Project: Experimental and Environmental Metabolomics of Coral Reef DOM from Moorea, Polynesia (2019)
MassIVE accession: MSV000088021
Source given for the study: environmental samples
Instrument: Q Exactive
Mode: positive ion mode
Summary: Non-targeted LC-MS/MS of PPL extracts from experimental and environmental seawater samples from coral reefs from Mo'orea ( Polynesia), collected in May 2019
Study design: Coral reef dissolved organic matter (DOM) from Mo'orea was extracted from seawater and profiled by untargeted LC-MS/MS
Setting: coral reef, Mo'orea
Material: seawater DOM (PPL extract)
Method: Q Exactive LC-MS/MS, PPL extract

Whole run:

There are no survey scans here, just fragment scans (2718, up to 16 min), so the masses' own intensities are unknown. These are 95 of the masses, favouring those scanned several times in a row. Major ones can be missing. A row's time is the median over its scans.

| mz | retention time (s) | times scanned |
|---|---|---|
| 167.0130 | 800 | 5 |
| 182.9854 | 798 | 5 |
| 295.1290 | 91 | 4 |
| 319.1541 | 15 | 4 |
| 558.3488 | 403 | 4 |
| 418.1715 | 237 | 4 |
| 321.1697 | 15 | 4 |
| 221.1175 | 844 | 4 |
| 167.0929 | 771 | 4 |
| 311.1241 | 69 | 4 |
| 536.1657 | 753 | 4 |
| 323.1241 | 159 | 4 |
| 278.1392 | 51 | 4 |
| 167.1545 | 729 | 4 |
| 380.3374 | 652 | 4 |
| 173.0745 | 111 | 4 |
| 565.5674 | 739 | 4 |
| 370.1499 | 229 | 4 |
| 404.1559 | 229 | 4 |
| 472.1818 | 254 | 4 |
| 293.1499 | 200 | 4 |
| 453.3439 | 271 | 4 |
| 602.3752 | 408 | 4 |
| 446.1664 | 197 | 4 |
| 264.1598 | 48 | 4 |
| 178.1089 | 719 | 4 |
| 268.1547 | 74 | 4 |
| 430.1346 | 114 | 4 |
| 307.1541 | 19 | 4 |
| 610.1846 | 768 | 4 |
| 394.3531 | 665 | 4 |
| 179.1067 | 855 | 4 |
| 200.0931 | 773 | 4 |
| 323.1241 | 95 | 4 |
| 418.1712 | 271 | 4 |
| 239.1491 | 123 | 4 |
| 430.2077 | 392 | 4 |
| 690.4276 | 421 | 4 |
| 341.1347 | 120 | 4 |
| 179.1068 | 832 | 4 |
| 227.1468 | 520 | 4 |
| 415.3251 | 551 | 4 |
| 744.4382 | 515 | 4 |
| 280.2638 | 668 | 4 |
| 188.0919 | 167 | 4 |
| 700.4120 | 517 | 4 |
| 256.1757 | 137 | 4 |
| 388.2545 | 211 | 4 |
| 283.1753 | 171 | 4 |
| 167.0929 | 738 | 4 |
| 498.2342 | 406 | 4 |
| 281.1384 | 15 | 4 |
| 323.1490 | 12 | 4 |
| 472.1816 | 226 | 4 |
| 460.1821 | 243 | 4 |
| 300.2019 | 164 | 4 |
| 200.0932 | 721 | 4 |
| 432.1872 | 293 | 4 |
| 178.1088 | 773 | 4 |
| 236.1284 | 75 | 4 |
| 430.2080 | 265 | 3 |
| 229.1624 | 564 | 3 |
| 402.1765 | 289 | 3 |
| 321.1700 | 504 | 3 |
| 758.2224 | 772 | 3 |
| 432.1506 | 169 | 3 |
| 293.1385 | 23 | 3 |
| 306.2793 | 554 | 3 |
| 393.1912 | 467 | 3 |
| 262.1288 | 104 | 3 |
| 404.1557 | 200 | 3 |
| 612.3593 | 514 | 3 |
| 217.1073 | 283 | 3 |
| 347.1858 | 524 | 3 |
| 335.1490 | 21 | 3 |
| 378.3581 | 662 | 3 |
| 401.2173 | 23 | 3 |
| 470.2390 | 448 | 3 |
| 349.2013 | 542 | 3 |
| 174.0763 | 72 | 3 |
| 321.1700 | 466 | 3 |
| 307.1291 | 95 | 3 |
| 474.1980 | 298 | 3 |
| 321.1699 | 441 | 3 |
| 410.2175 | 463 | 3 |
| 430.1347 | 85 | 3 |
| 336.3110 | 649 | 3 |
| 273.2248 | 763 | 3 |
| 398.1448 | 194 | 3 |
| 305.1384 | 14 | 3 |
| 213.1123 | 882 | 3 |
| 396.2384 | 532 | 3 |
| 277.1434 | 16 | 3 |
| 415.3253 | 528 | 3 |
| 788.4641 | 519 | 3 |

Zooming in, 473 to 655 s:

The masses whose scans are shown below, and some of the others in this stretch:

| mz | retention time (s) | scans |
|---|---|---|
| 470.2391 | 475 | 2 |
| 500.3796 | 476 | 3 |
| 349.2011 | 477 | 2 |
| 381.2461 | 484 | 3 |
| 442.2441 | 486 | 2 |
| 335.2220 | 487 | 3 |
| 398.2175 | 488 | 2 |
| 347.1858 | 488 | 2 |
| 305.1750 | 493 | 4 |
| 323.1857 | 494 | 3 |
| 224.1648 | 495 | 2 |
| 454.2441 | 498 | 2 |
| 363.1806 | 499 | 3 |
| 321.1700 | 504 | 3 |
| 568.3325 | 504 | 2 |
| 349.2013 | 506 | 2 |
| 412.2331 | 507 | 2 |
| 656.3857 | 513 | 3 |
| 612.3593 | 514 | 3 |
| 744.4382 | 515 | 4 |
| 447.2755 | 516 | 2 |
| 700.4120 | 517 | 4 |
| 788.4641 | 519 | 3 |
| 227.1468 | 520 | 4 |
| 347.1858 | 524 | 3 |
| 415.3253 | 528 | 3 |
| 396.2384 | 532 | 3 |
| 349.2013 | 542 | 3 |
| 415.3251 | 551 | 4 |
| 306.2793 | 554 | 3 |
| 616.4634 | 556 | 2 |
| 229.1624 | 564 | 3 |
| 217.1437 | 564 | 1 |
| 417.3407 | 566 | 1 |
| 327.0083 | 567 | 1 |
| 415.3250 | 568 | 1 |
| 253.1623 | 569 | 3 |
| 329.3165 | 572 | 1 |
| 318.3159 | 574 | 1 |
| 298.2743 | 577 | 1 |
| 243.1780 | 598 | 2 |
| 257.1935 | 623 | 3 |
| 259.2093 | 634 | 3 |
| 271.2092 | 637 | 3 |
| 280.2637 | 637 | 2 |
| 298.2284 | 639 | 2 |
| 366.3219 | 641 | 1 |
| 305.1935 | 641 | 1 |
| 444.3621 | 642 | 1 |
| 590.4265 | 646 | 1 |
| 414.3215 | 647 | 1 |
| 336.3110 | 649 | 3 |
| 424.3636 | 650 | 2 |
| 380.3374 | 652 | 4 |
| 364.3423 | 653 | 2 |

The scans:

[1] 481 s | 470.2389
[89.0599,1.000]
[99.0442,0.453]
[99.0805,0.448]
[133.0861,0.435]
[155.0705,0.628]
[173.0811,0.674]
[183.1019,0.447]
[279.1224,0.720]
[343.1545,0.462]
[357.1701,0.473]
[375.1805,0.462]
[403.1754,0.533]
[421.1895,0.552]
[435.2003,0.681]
Composition C23H36NO9+; not identified further.
Peaks:
- 435.2003 C23H31O8+ (H2O + NH3 lost)
- 403.1754 C22H27O7+
- 375.1805 C21H27O6+
- 357.1701 C21H25O5+
- 343.1545 C20H23O5+
- 279.1224 C15H19O5+
- 183.1019 C10H15O3+
- 173.0811 C8H13O4+
- 155.0705 C8H11O3+
- 133.0861 C6H13O3+
- 99.0805 C6H11O+
- 99.0442 C5H7O2+
- 89.0599 C4H9O2+

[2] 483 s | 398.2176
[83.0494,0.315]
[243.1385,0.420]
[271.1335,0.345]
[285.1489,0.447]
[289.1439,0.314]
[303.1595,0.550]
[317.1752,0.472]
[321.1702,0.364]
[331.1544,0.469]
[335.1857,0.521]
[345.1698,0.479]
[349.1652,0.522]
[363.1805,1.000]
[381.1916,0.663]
Likely formula C20H28O7 ([M+NH4]+, ion C20H32NO7+).
Peaks:
- 381.1916 C20H29O7+ (NH3 lost)
- 363.1805 C20H27O6+ (H2O + NH3 lost)
- 349.1652 C19H25O6+
- 345.1698 C20H25O5+ (2 H2O + NH3 lost)
- 335.1857 C19H27O5+ (CH5NO2 lost)
- 331.1544 C19H23O5+
- 321.1702 C18H25O5+ (C2H7NO2 lost)
- 317.1752 C19H25O4+
- 303.1595 C18H23O4+
- 289.1439 C17H21O4+
- 285.1489 C18H21O3+
- 271.1335 C17H19O3+
- 83.0494 C5H7O+

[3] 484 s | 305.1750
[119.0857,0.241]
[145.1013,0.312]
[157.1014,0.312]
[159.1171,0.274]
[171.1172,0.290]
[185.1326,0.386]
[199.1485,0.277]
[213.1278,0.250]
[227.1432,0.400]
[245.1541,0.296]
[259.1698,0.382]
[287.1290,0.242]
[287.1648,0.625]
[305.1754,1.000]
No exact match. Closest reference: parthenolide, C=C1C(=O)OC2C1CCC(C)=CCCC1(C)OC21 ([M+H]+ 249.1485), shifted by +56.0262 (+C3H4O). So [M+H]+ of C18H24O4. The formula is firmer than the structure.
Peaks:
- 305.1754 precursor
- 287.1648 C18H23O3+ (H2O lost)
- 259.1698 C17H23O2+ (CH2O2 lost)
- 245.1541 C16H21O2+ (C2H4O2 lost)
- 227.1432 C16H19O+ (C2H6O3 lost)
- 213.1278 C15H17O+ (C3H8O3 lost)
- 185.1326 C14H17+
- 171.1172 C13H15+
- 159.1171 C12H15+
- 157.1014 C12H13+
- 145.1013 C11H13+
- 119.0857 C9H11+

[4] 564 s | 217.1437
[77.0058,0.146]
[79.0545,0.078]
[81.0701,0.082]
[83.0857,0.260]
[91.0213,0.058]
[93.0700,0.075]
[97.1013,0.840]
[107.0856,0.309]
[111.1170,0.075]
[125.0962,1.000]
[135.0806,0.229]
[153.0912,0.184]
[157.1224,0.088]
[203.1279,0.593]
Likely Dimethyl azelate, COC(=O)CCCCCCCC(=O)OC (C11H20O4, [M+H]+). Likely class: Fatty Acyls.
Peaks:
- 203.1279 C10H19O4+ (CH2 lost)
- 157.1224 C9H17O2+ (*CCCCCCCC(=O)OC)
- 153.0912 C9H13O2+
- 135.0806 C9H11O+
- 125.0962 C8H13O+ (C3H8O3 lost)
- 111.1170 C8H15+
- 107.0856 C8H11+
- 97.1013 C7H13+
- 93.0700 C7H9+
- 83.0857 C6H11+
- 81.0701 C6H9+
- 79.0545 C6H7+
Structure candidates for C11H20O4 [M+H]+, most likely first:
- Dimethyl azelate, COC(=O)CCCCCCCC(=O)OC (70%)
- 10-Methoxy-10-oxodecanoic acid, COC(=O)CCCCCCCCC(=O)O (4%)
- not listed (26%)

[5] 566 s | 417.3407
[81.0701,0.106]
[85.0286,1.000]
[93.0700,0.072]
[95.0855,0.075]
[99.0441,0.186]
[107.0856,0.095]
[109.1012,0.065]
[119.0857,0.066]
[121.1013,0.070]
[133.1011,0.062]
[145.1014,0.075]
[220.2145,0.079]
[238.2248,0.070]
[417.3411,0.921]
Candidate ion formulas, none certain: C24H49O3S+ 0.10. By mass alone: 145.1014 C11H13+, 133.1011 C10H13+, 121.1013 C9H13+, 119.0857 C9H11+, 109.1012 C8H13+, 107.0856 C8H11+, 99.0441 C5H7O2+, 95.0855 C7H11+, 93.0700 C7H9+, 85.0286 C4H5O2+, 81.0701 C6H9+.

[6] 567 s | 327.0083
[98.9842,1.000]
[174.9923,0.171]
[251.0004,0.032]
Tentative composition C9H19Cl3O4P+.
Structure candidates for C9H18Cl3O4P [M+H]+, most likely first:
- Tris(2-chloropropyl) phosphate, CC(Cl)COP(=O)(OCC(C)Cl)OCC(C)Cl (39%)
- Tris(1-chloro-2-propyl)phosphate, CC(CCl)OP(=O)(OC(C)CCl)OC(C)CCl (17%)
- bis(1-chloropropan-2-yl) 2-chloropropyl phosphate, CC(Cl)COP(=O)(OC(C)CCl)OC(C)CCl (6%)
- 1-chloropropan-2-yl bis(2-chloropropyl) phosphate, CC(Cl)COP(=O)(OCC(C)Cl)OC(C)CCl (4%)
- Tris(3-chloropropyl) phosphate, O=P(OCCCCl)(OCCCCl)OCCCCl (4%)
- not listed (30%)

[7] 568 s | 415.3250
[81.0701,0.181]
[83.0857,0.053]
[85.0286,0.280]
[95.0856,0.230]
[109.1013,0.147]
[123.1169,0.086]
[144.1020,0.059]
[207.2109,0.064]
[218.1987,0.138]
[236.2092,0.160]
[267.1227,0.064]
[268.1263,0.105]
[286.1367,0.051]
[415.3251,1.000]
By mass alone: 144.1020 C7H14NO2+, 123.1169 C9H15+, 109.1013 C8H13+, 95.0856 C7H11+, 85.0286 C4H5O2+, 83.0857 C6H11+, 81.0701 C6H9+.

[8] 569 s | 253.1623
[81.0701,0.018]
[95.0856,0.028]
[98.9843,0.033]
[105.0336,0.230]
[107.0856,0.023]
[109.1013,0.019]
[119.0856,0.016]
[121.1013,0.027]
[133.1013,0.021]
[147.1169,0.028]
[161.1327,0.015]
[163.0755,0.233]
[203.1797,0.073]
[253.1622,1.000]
By mass alone: 161.1327 C12H17+, 147.1169 C11H15+, 133.1013 C10H13+, 121.1013 C9H13+, 119.0856 C9H11+, 109.1013 C8H13+, 107.0856 C8H11+, 95.0856 C7H11+, 81.0701 C6H9+.

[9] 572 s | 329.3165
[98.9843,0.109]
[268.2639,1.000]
Tentatively N,N-dimethyl-3-(tetradecanoylamino)propan-1-amine oxide, CCCCCCCCCCCCCC(=O)NCCC[N+](C)(C)[O-] or a related isomer (C19H40N2O2, [M+H]+). Likely class: Fatty Acyls.
Peaks:
- 268.2639 C17H34NO+ (C2H7NO lost)

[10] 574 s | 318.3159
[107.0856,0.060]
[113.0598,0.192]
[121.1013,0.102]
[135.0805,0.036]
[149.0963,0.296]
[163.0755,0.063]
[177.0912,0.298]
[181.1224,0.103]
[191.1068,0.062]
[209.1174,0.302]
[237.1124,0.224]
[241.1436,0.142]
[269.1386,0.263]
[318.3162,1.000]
By mass alone: 121.1013 C9H13+, 113.0598 C6H9O2+, 107.0856 C8H11+.

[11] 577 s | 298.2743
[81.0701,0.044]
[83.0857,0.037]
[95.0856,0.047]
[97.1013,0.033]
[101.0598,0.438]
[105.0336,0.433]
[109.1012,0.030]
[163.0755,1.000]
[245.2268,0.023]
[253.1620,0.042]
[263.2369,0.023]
Composition C18H36NO2+; not identified further.

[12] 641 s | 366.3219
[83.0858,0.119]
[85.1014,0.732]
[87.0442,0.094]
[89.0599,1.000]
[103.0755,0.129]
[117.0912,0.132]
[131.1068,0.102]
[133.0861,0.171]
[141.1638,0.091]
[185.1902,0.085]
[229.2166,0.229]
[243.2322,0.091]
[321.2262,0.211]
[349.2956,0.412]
Precursor loses NH3 to 349.2956. By mass alone: 141.1638 C10H21+, 133.0861 C6H13O3+, 131.1068 C7H15O2+, 117.0912 C6H13O2+, 103.0755 C5H11O2+, 89.0599 C4H9O2+, 87.0442 C4H7O2+, 85.1014 C6H13+, 83.0858 C6H11+. Often a marker: 133.0861 (polyethylene glycol unit), 89.0599 (polyethylene glycol unit); isomers are possible.

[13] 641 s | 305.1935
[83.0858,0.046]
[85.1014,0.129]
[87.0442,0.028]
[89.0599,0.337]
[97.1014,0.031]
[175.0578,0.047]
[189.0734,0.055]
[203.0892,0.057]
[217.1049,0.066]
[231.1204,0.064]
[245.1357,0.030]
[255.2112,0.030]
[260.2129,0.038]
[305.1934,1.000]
By mass alone: 97.1014 C7H13+, 89.0599 C4H9O2+, 87.0442 C4H7O2+, 85.1014 C6H13+, 83.0858 C6H11+. Often a marker: 89.0599 (polyethylene glycol unit); isomers are possible.

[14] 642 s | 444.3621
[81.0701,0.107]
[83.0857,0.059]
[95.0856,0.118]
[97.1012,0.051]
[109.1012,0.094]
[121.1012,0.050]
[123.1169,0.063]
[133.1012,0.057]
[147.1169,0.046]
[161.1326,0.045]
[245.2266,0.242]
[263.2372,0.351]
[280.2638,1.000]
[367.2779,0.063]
By mass alone: 133.1012 C10H13+, 123.1169 C9H15+, 121.1012 C9H13+, 109.1012 C8H13+, 97.1012 C7H13+, 95.0856 C7H11+, 83.0857 C6H11+, 81.0701 C6H9+.

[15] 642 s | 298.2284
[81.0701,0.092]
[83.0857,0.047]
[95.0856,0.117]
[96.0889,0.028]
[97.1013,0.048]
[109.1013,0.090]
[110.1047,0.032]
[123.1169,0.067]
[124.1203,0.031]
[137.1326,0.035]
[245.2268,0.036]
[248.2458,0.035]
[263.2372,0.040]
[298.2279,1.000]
Candidate ion formulas, none certain: C19H28N3+ 0.11. By mass alone: 137.1326 C10H17+, 123.1169 C9H15+, 109.1013 C8H13+, 97.1013 C7H13+, 95.0856 C7H11+, 83.0857 C6H11+, 81.0701 C6H9+.

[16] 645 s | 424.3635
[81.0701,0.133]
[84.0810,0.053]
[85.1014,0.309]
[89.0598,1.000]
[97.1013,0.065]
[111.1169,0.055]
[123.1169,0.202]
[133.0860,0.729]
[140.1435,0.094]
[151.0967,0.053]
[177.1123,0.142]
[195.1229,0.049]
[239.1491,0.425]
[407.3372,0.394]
[M+NH4]+ of C22H46O6; probably Laureth-5, CCCCCCCCCCCCOCCOCCOCCOCCOCCO or a near isomer. Likely class: Organooxygen compounds.
Peaks:
- 407.3372 C22H47O6+ (NH3 lost)
- 239.1491 C10H23O6+
- 195.1229 C8H19O5+
- 151.0967 C6H15O4+
- 123.1169 C9H15+
- 111.1169 C8H15+
- 97.1013 C7H13+
- 85.1014 C6H13+
- 81.0701 C6H9+

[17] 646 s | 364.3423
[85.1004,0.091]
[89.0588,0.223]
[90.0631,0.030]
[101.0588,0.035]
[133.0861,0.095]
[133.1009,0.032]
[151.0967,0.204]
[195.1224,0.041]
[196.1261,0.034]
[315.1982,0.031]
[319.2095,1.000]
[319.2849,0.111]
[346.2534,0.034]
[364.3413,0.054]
Tentative composition C20H46NO4+.

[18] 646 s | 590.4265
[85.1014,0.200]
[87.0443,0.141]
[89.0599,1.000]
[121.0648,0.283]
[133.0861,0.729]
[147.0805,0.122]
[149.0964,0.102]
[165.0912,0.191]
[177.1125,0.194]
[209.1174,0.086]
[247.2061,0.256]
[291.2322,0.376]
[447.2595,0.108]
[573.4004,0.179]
Tentatively CCCCCCCCCc1ccc(OCCOCCOCCOCCOCCOCCOCCOCCO)cc1 or a related isomer (C31H56O9, [M+NH4]+). Likely class: Phenol ethers.
Peaks:
- 573.4004 C31H57O9+ (NH3 lost)
- 447.2595 C22H39O9+
- 291.2322 C19H31O2+
- 247.2061 C17H27O+
- 209.1174 C12H17O3+
- 165.0912 C10H13O2+
- 149.0964 C10H13O+
- 147.0805 C10H11O+
- 121.0648 C8H9O+
- 87.0443 C4H7O2+
- 85.1014 C6H13+
Structure candidates for C31H56O9 [M+NH4]+, most likely first:
- CCCCCCCCCc1ccc(OCCOCCOCCOCCOCCOCCOCCOCCO)cc1 (30%)
- CCCCCCC(C)(C)c1ccc(OCCOCCOCCOCCOCCOCCOCCOCCO)cc1 (20%)
- not listed (50%)

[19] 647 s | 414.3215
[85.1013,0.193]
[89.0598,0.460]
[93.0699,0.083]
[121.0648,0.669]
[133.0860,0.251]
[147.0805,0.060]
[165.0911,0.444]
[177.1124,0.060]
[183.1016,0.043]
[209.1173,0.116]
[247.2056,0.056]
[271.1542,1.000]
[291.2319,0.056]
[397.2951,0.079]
Likely formula C23H40O5 ([M+NH4]+, ion C23H44NO5+).
Peaks:
- 397.2951 C23H41O5+ (NH3 lost)
- 271.1542 C14H23O5+
- 209.1173 C12H17O3+
- 183.1016 C10H15O3+
- 165.0911 C10H13O2+
- 147.0805 C10H11O+
- 121.0648 C8H9O+
- 93.0699 C7H9+
- 85.1013 C6H13+

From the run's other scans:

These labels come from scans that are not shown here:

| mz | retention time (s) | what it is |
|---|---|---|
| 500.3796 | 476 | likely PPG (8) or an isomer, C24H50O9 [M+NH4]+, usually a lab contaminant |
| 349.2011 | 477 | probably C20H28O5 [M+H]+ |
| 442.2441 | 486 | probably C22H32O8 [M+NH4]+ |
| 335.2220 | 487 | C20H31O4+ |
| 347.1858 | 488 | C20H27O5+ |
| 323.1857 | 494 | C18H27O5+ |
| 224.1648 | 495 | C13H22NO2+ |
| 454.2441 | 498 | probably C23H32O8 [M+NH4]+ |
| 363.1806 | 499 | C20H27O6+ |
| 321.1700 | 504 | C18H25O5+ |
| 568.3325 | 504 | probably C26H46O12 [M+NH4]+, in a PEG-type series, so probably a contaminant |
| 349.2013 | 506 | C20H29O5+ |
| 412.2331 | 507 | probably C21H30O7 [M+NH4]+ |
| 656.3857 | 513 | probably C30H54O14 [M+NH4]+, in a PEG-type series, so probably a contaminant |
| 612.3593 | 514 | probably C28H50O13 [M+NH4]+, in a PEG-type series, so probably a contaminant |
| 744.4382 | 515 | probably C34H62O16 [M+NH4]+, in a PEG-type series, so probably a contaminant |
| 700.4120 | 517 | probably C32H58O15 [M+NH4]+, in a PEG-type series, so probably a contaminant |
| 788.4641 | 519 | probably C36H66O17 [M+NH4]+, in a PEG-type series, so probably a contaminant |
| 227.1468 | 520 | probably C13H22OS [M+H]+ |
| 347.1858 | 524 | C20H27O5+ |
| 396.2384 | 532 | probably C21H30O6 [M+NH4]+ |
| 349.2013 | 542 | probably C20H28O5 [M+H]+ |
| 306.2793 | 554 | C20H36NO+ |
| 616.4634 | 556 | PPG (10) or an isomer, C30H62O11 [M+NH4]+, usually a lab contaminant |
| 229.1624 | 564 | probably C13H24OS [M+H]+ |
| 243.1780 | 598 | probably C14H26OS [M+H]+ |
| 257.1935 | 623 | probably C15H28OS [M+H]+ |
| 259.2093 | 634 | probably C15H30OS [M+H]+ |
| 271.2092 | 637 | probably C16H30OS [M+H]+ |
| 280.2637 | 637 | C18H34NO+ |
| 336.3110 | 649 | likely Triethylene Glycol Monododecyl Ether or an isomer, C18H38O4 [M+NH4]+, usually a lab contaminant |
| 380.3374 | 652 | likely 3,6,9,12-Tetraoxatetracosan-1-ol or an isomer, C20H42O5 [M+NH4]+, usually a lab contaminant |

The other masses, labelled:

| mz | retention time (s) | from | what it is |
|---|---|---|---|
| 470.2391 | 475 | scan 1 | C23H36NO9+ |
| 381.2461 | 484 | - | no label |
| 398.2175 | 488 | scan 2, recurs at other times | probably C20H28O7 [M+NH4]+ (perhaps background, or a peak's tail) |
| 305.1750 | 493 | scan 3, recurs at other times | probably C18H24O4 [M+H]+ (perhaps background, or a peak's tail) |
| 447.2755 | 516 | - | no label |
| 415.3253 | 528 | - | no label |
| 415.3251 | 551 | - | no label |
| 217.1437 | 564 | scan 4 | likely Dimethyl azelate, C11H20O4 [M+H]+ |
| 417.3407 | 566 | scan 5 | no label |
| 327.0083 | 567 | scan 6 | tentatively C9H19Cl3O4P+ |
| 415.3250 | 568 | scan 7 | no label |
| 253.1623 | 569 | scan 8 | no label |
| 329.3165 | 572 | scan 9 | tentatively N,N-dimethyl-3-(tetradecanoylamino)propan-1-amine oxide or an isomer, C19H40N2O2 [M+H]+, usually a lab contaminant |
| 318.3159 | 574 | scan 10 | no label |
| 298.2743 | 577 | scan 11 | probably C18H36NO2+ |
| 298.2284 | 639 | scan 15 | no label |
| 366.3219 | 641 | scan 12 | no label |
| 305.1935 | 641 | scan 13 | no label |
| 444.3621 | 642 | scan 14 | no label |
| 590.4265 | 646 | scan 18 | tentatively CCCCCCCCCc1ccc(OCCOCCOCCOCCOCCOCCOCCOCCO)cc1 or an isomer, C31H56O9 [M+NH4]+, usually a lab contaminant |
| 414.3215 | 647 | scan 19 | probably C23H40O5 [M+NH4]+ |
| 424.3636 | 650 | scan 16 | likely Laureth-5 or an isomer, C22H46O6 [M+NH4]+, usually a lab contaminant |
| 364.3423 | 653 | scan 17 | tentatively C20H46NO4+, in a PEG-type series, so probably a contaminant |